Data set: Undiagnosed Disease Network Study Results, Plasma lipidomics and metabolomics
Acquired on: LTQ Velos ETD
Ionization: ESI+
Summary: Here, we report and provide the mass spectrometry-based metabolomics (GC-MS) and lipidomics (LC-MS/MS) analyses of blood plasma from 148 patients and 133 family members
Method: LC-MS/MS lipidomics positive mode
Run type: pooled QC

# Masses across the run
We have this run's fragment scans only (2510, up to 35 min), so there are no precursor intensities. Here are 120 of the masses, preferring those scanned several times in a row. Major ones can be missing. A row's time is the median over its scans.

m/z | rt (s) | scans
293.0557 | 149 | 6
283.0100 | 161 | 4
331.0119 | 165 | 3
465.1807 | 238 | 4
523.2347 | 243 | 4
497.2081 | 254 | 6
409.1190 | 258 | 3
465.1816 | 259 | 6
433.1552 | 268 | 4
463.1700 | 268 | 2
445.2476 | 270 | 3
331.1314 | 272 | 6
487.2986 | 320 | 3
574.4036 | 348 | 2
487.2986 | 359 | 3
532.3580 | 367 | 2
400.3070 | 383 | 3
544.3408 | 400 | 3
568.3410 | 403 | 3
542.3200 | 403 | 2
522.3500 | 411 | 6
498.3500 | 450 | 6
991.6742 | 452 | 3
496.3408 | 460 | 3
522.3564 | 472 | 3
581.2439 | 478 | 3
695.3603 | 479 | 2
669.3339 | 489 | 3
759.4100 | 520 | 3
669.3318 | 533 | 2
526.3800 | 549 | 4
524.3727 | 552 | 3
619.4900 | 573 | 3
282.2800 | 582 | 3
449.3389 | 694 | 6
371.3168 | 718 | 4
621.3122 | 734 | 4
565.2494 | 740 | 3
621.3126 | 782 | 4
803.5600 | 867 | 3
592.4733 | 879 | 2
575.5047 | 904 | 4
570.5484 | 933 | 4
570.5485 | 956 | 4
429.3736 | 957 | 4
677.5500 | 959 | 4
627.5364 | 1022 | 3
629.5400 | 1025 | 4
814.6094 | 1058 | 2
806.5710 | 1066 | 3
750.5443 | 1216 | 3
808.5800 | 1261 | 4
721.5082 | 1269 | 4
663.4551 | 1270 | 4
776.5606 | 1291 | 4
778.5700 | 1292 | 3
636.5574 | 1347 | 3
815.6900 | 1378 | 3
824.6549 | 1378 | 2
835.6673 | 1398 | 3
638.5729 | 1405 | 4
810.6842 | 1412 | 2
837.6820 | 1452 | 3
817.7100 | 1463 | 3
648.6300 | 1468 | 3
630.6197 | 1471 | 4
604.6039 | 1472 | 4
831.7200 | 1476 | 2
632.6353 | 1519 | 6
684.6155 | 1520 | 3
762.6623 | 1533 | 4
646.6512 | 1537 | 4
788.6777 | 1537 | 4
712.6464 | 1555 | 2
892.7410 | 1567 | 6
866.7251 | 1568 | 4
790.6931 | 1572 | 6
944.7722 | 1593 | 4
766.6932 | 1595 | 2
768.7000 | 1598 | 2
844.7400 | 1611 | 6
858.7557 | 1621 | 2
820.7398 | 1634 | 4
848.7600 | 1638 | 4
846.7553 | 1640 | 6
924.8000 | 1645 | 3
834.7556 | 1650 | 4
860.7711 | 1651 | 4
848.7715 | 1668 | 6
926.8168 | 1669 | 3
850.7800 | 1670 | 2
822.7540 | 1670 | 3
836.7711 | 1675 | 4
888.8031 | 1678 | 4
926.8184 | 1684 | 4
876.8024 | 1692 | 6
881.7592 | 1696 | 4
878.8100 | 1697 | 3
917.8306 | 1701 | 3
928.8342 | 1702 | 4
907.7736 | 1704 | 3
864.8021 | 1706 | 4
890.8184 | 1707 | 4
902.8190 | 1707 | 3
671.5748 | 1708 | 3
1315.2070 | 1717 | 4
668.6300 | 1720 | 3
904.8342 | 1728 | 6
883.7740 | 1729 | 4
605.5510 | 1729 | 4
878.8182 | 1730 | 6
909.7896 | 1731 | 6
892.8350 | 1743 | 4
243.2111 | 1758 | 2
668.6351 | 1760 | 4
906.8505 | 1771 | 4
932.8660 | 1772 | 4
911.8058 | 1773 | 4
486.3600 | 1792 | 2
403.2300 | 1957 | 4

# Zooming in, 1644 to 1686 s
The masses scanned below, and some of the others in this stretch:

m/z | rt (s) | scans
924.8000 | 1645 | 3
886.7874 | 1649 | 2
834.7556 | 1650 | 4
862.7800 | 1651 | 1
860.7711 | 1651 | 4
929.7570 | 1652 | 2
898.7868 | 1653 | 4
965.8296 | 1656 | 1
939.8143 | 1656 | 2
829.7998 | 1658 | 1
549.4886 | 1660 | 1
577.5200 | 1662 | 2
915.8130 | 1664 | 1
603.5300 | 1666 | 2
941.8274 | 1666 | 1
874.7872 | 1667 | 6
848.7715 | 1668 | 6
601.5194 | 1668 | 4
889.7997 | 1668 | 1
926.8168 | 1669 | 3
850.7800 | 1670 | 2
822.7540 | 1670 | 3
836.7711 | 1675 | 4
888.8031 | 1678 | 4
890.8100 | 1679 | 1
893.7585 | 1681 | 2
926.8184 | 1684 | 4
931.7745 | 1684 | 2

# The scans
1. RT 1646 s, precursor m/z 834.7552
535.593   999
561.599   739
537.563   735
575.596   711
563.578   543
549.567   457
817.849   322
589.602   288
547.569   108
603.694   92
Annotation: Best ion formula, uncertain: C52H100NO6+.

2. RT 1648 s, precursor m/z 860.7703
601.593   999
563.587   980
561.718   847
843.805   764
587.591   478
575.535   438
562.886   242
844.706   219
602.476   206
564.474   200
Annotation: Best ion formula, uncertain: C54H102NO6+.

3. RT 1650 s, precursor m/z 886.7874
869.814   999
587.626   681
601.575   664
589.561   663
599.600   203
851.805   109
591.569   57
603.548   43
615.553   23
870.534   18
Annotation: Best ion formula, uncertain: C56H104NO6+.

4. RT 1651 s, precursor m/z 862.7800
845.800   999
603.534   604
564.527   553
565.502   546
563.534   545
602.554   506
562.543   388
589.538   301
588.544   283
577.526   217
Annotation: Composition C54H102NO6+; not identified further. What was isolated is the M+2 isotope of that ion.

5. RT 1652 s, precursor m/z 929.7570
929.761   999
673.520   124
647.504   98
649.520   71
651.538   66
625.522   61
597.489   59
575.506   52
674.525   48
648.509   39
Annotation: Best ion formula, uncertain: C59H102NaO6+.
Assigned peaks:
- 575.506 C37H67O4+
- 625.522 C41H69O4+
- 651.538 C43H71O4+
- 673.520 C43H70NaO4+
- 929.761 C59H102NaO6+ precursor

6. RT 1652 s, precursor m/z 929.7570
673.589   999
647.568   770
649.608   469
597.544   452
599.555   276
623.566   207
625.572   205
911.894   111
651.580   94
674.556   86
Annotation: Best ion formula, uncertain: C59H102NaO6+.
Assigned peaks:
- 597.544 C44H69+
- 673.589 C45H78NaO2+

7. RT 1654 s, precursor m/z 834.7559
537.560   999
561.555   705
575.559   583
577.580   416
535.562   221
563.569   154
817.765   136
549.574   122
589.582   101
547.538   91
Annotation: Best ion formula, uncertain: C52H100NO6+.

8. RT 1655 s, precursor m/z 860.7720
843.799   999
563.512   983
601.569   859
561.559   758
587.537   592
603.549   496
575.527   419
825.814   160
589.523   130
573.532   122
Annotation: Best ion formula, uncertain: C54H102NO6+. This scan alone may not settle the call.

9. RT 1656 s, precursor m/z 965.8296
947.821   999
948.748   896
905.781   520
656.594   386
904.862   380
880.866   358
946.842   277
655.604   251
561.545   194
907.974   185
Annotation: Best ion formula, uncertain: C61H109N2O6+. This ion alone may not settle the call.

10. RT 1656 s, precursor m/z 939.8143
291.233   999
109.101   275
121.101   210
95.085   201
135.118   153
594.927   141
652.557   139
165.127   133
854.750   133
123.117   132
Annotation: Best ion formula, uncertain: C59H107N2O6+. This ion alone may not settle the call.
Assigned peaks:
- 95.085 C7H11+
- 109.101 C8H13+
- 121.101 C9H13+
- 123.117 C9H15+
- 135.118 C10H15+
- 165.127 C11H17O+
- 291.233 C19H31O2+
- 652.557 C42H72N2O3+•
- 854.750 C54H98N2O5+•

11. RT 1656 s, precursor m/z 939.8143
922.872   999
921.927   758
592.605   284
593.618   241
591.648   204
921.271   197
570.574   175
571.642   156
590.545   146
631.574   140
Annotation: Best ion formula, uncertain: C59H107N2O6+. This ion alone may not settle the call.

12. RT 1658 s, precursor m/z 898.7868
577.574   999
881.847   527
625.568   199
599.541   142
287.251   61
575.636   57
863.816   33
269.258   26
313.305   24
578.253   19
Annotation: Best ion formula, uncertain: C57H104NO6+.
Assigned peaks:
- 577.574 C42H73+
- 599.541 C40H71O3+

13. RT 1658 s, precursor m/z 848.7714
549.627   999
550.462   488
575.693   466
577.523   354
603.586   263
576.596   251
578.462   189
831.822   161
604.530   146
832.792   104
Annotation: Best ion formula, uncertain: C53H102NO6+.

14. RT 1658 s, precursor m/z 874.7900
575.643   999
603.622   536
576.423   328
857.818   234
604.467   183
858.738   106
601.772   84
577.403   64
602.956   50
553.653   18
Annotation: Best ion formula, uncertain: C55H104NO6+. This scan alone may not settle the call. Some main peaks are unassigned, so the spectrum may be mixed.

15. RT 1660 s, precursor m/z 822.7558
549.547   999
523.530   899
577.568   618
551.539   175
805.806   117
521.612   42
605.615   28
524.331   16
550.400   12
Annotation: Composition C51H100NO6+; not identified further. This scan alone may not settle the call.

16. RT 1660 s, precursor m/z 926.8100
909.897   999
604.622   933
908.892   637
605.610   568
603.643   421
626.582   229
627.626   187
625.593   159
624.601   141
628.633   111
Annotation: Best ion formula, uncertain: C59H106NO6+. What was isolated is the M+2 isotope of that ion.

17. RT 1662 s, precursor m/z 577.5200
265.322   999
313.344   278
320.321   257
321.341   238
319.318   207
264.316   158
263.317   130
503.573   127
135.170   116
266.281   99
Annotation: Composition C37H69O4+; not identified further. This scan alone may not settle the call.

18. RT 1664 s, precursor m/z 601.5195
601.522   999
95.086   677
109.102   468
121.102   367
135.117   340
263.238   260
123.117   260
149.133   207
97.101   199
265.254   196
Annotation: Best ion formula, uncertain: C39H69O4+.
Assigned peaks:
- 95.086 C7H11+
- 97.101 C7H13+
- 109.102 C8H13+
- 121.102 C9H13+
- 123.117 C9H15+
- 135.117 C10H15+
- 149.133 C11H17+
- 263.238 C18H31O+
- 265.254 C18H33O+
- 601.522 C39H69O4+ precursor

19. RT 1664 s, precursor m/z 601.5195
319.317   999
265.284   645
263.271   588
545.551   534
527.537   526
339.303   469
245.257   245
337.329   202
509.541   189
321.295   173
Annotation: Best ion formula, uncertain: C39H69O4+. This scan alone may not settle the call.

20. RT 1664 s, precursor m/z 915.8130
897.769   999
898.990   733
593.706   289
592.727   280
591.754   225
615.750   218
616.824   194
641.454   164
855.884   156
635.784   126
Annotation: Best ion formula, uncertain: C57H107N2O6+. This ion alone may not settle the call.

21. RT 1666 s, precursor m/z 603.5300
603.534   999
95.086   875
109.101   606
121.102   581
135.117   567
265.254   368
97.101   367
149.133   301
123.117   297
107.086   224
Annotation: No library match. Candidate ion formulas, none certain: C34H71N2O6+, score 0.25. Small ions: 149.133 C11H17+, 135.117 C10H15+, 123.117 C9H15+, 121.102 C9H13+, 109.101 C8H13+, 107.086 C8H11+, 97.101 C7H13+, 95.086 C7H11+.

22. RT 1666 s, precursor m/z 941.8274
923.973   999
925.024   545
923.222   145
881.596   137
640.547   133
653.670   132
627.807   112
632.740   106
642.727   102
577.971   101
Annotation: Best ion formula, uncertain: C59H109N2O6+. This ion alone may not settle the call.

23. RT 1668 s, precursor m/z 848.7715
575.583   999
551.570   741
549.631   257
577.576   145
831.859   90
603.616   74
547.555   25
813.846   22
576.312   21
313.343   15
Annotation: Composition C53H102NO6+; not identified further. This scan alone may not settle the call.

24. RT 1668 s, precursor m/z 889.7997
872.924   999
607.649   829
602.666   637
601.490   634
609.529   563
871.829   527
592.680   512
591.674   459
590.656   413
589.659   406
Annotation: Composition C55H105N2O6+; not identified further. This ion alone may not settle the call.

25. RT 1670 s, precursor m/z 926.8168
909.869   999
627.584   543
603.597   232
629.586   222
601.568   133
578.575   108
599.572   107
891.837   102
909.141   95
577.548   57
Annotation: Composition C59H108NO6+; not identified further. This scan alone may not settle the call.

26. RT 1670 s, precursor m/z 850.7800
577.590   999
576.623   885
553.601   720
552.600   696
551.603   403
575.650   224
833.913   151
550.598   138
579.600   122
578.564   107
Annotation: Best ion formula, uncertain: C53H102NO6+. What was isolated is the M+2 isotope of that ion.

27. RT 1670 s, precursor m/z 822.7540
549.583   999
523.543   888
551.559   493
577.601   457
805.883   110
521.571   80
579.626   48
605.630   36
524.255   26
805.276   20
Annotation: Composition C51H100NO6+; not identified further. This scan alone may not settle the call.

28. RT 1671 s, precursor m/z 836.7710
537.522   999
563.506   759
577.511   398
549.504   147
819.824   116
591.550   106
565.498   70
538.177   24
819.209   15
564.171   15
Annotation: Best ion formula, uncertain: C52H102NO6+.

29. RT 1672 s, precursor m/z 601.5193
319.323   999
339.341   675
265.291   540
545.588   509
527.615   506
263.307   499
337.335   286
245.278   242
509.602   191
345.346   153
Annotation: Best ion formula, uncertain: C39H69O4+. This scan alone may not settle the call.

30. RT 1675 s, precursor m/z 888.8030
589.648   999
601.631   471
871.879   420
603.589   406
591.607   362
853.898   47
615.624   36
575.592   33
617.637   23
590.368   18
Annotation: Best ion formula, uncertain: C56H106NO6+.

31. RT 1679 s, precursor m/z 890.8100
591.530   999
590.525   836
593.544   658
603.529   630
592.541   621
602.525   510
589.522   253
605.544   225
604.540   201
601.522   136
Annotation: Best ion formula, uncertain: C56H106NO6+. What was isolated is the M+2 isotope of that ion.

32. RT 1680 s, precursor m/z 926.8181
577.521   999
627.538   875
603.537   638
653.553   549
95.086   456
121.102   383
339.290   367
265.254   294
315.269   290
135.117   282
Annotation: Lipid: TG 56:5 (C59H104O6, [M+NH4]+). Only the total of carbons and double bonds is known.
Assigned peaks:
- 95.086 C7H11+
- 121.102 C9H13+
- 135.117 C10H15+
- 265.254 C18H33O+
- 315.269 C22H35O+
- 339.290 C21H39O3+
- 577.521 C37H69O4+
- 603.537 C39H71O4+
- 627.538 C41H71O4+
- 653.553 C43H73O4+

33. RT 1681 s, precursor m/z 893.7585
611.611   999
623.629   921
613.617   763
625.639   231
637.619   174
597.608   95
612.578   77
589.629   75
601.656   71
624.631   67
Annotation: Likely formula C56H102O6 ([M+Na]+, ion C56H102NaO6+). Class: Glycerolipids. This scan alone may not settle the call.
Assigned peaks:
- 589.629 C41H81O+
- 611.611 C41H80NaO+
- 613.617 C39H81O4+

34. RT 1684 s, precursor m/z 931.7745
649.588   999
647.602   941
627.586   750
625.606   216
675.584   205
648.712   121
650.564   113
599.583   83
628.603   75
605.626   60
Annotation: Elutes with scan 32, and the two masses fit one molecule, C59H104O6, as [M+NH4]+ there and [M+Na]+ here. The ion is then C59H104NaO6+.
Assigned peaks:
- 605.626 C41H81O2+
- 647.602 C42H79O4+

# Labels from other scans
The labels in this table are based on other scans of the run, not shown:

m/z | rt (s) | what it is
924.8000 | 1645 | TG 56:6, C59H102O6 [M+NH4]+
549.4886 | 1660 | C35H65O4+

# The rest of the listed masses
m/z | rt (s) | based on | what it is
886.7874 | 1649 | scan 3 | tentatively C56H104NO6+
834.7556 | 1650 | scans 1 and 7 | tentatively C52H100NO6+
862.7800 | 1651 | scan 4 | perhaps an isotope peak of C54H102NO6+
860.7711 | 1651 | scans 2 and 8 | tentatively C54H102NO6+
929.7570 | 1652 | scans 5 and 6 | tentatively C59H102NaO6+
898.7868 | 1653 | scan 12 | tentatively C57H104NO6+
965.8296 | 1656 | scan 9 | tentatively C61H109N2O6+
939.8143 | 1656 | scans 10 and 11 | tentatively C59H107N2O6+
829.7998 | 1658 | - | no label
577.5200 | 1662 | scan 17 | probably C37H69O4+
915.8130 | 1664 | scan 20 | tentatively C57H107N2O6+
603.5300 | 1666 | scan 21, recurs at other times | no label (perhaps background, or a peak's tail)
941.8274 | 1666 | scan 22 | tentatively C59H109N2O6+
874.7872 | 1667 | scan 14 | tentatively C55H104NO6+ (the spectrum may be mixed)
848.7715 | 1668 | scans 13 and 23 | tentatively C53H102NO6+
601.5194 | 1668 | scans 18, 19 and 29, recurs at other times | tentatively C39H69O4+ (perhaps background, or a peak's tail)
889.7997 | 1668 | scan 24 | probably C55H105N2O6+
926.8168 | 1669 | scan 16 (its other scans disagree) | perhaps an isotope peak of C59H106NO6+
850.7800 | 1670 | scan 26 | perhaps an isotope peak of C53H102NO6+
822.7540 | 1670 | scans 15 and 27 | probably C51H100NO6+
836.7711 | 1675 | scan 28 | tentatively C52H102NO6+
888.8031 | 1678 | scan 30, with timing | probably [M+NH4]+ of the molecule that gives 893.7585 (C56H102O6)
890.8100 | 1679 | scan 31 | perhaps an isotope peak of C56H106NO6+
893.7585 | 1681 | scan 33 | probably C56H102O6 [M+Na]+
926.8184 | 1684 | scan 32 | TG 56:5, C59H104O6 [M+NH4]+
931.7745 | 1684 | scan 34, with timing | probably [M+Na]+ of the molecule that gives 926.8184 (TG 56:5)

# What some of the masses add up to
- At 1681 s, 2 masses probably come from one molecule, C56H102O6: 893.7585 [M+Na]+ and 888.8031 [M+NH4]+.
- At 1684 s, 2 masses probably come from one molecule, TG 56:5 (C59H104O6): 926.8184 [M+NH4]+ and 931.7745 [M+Na]+.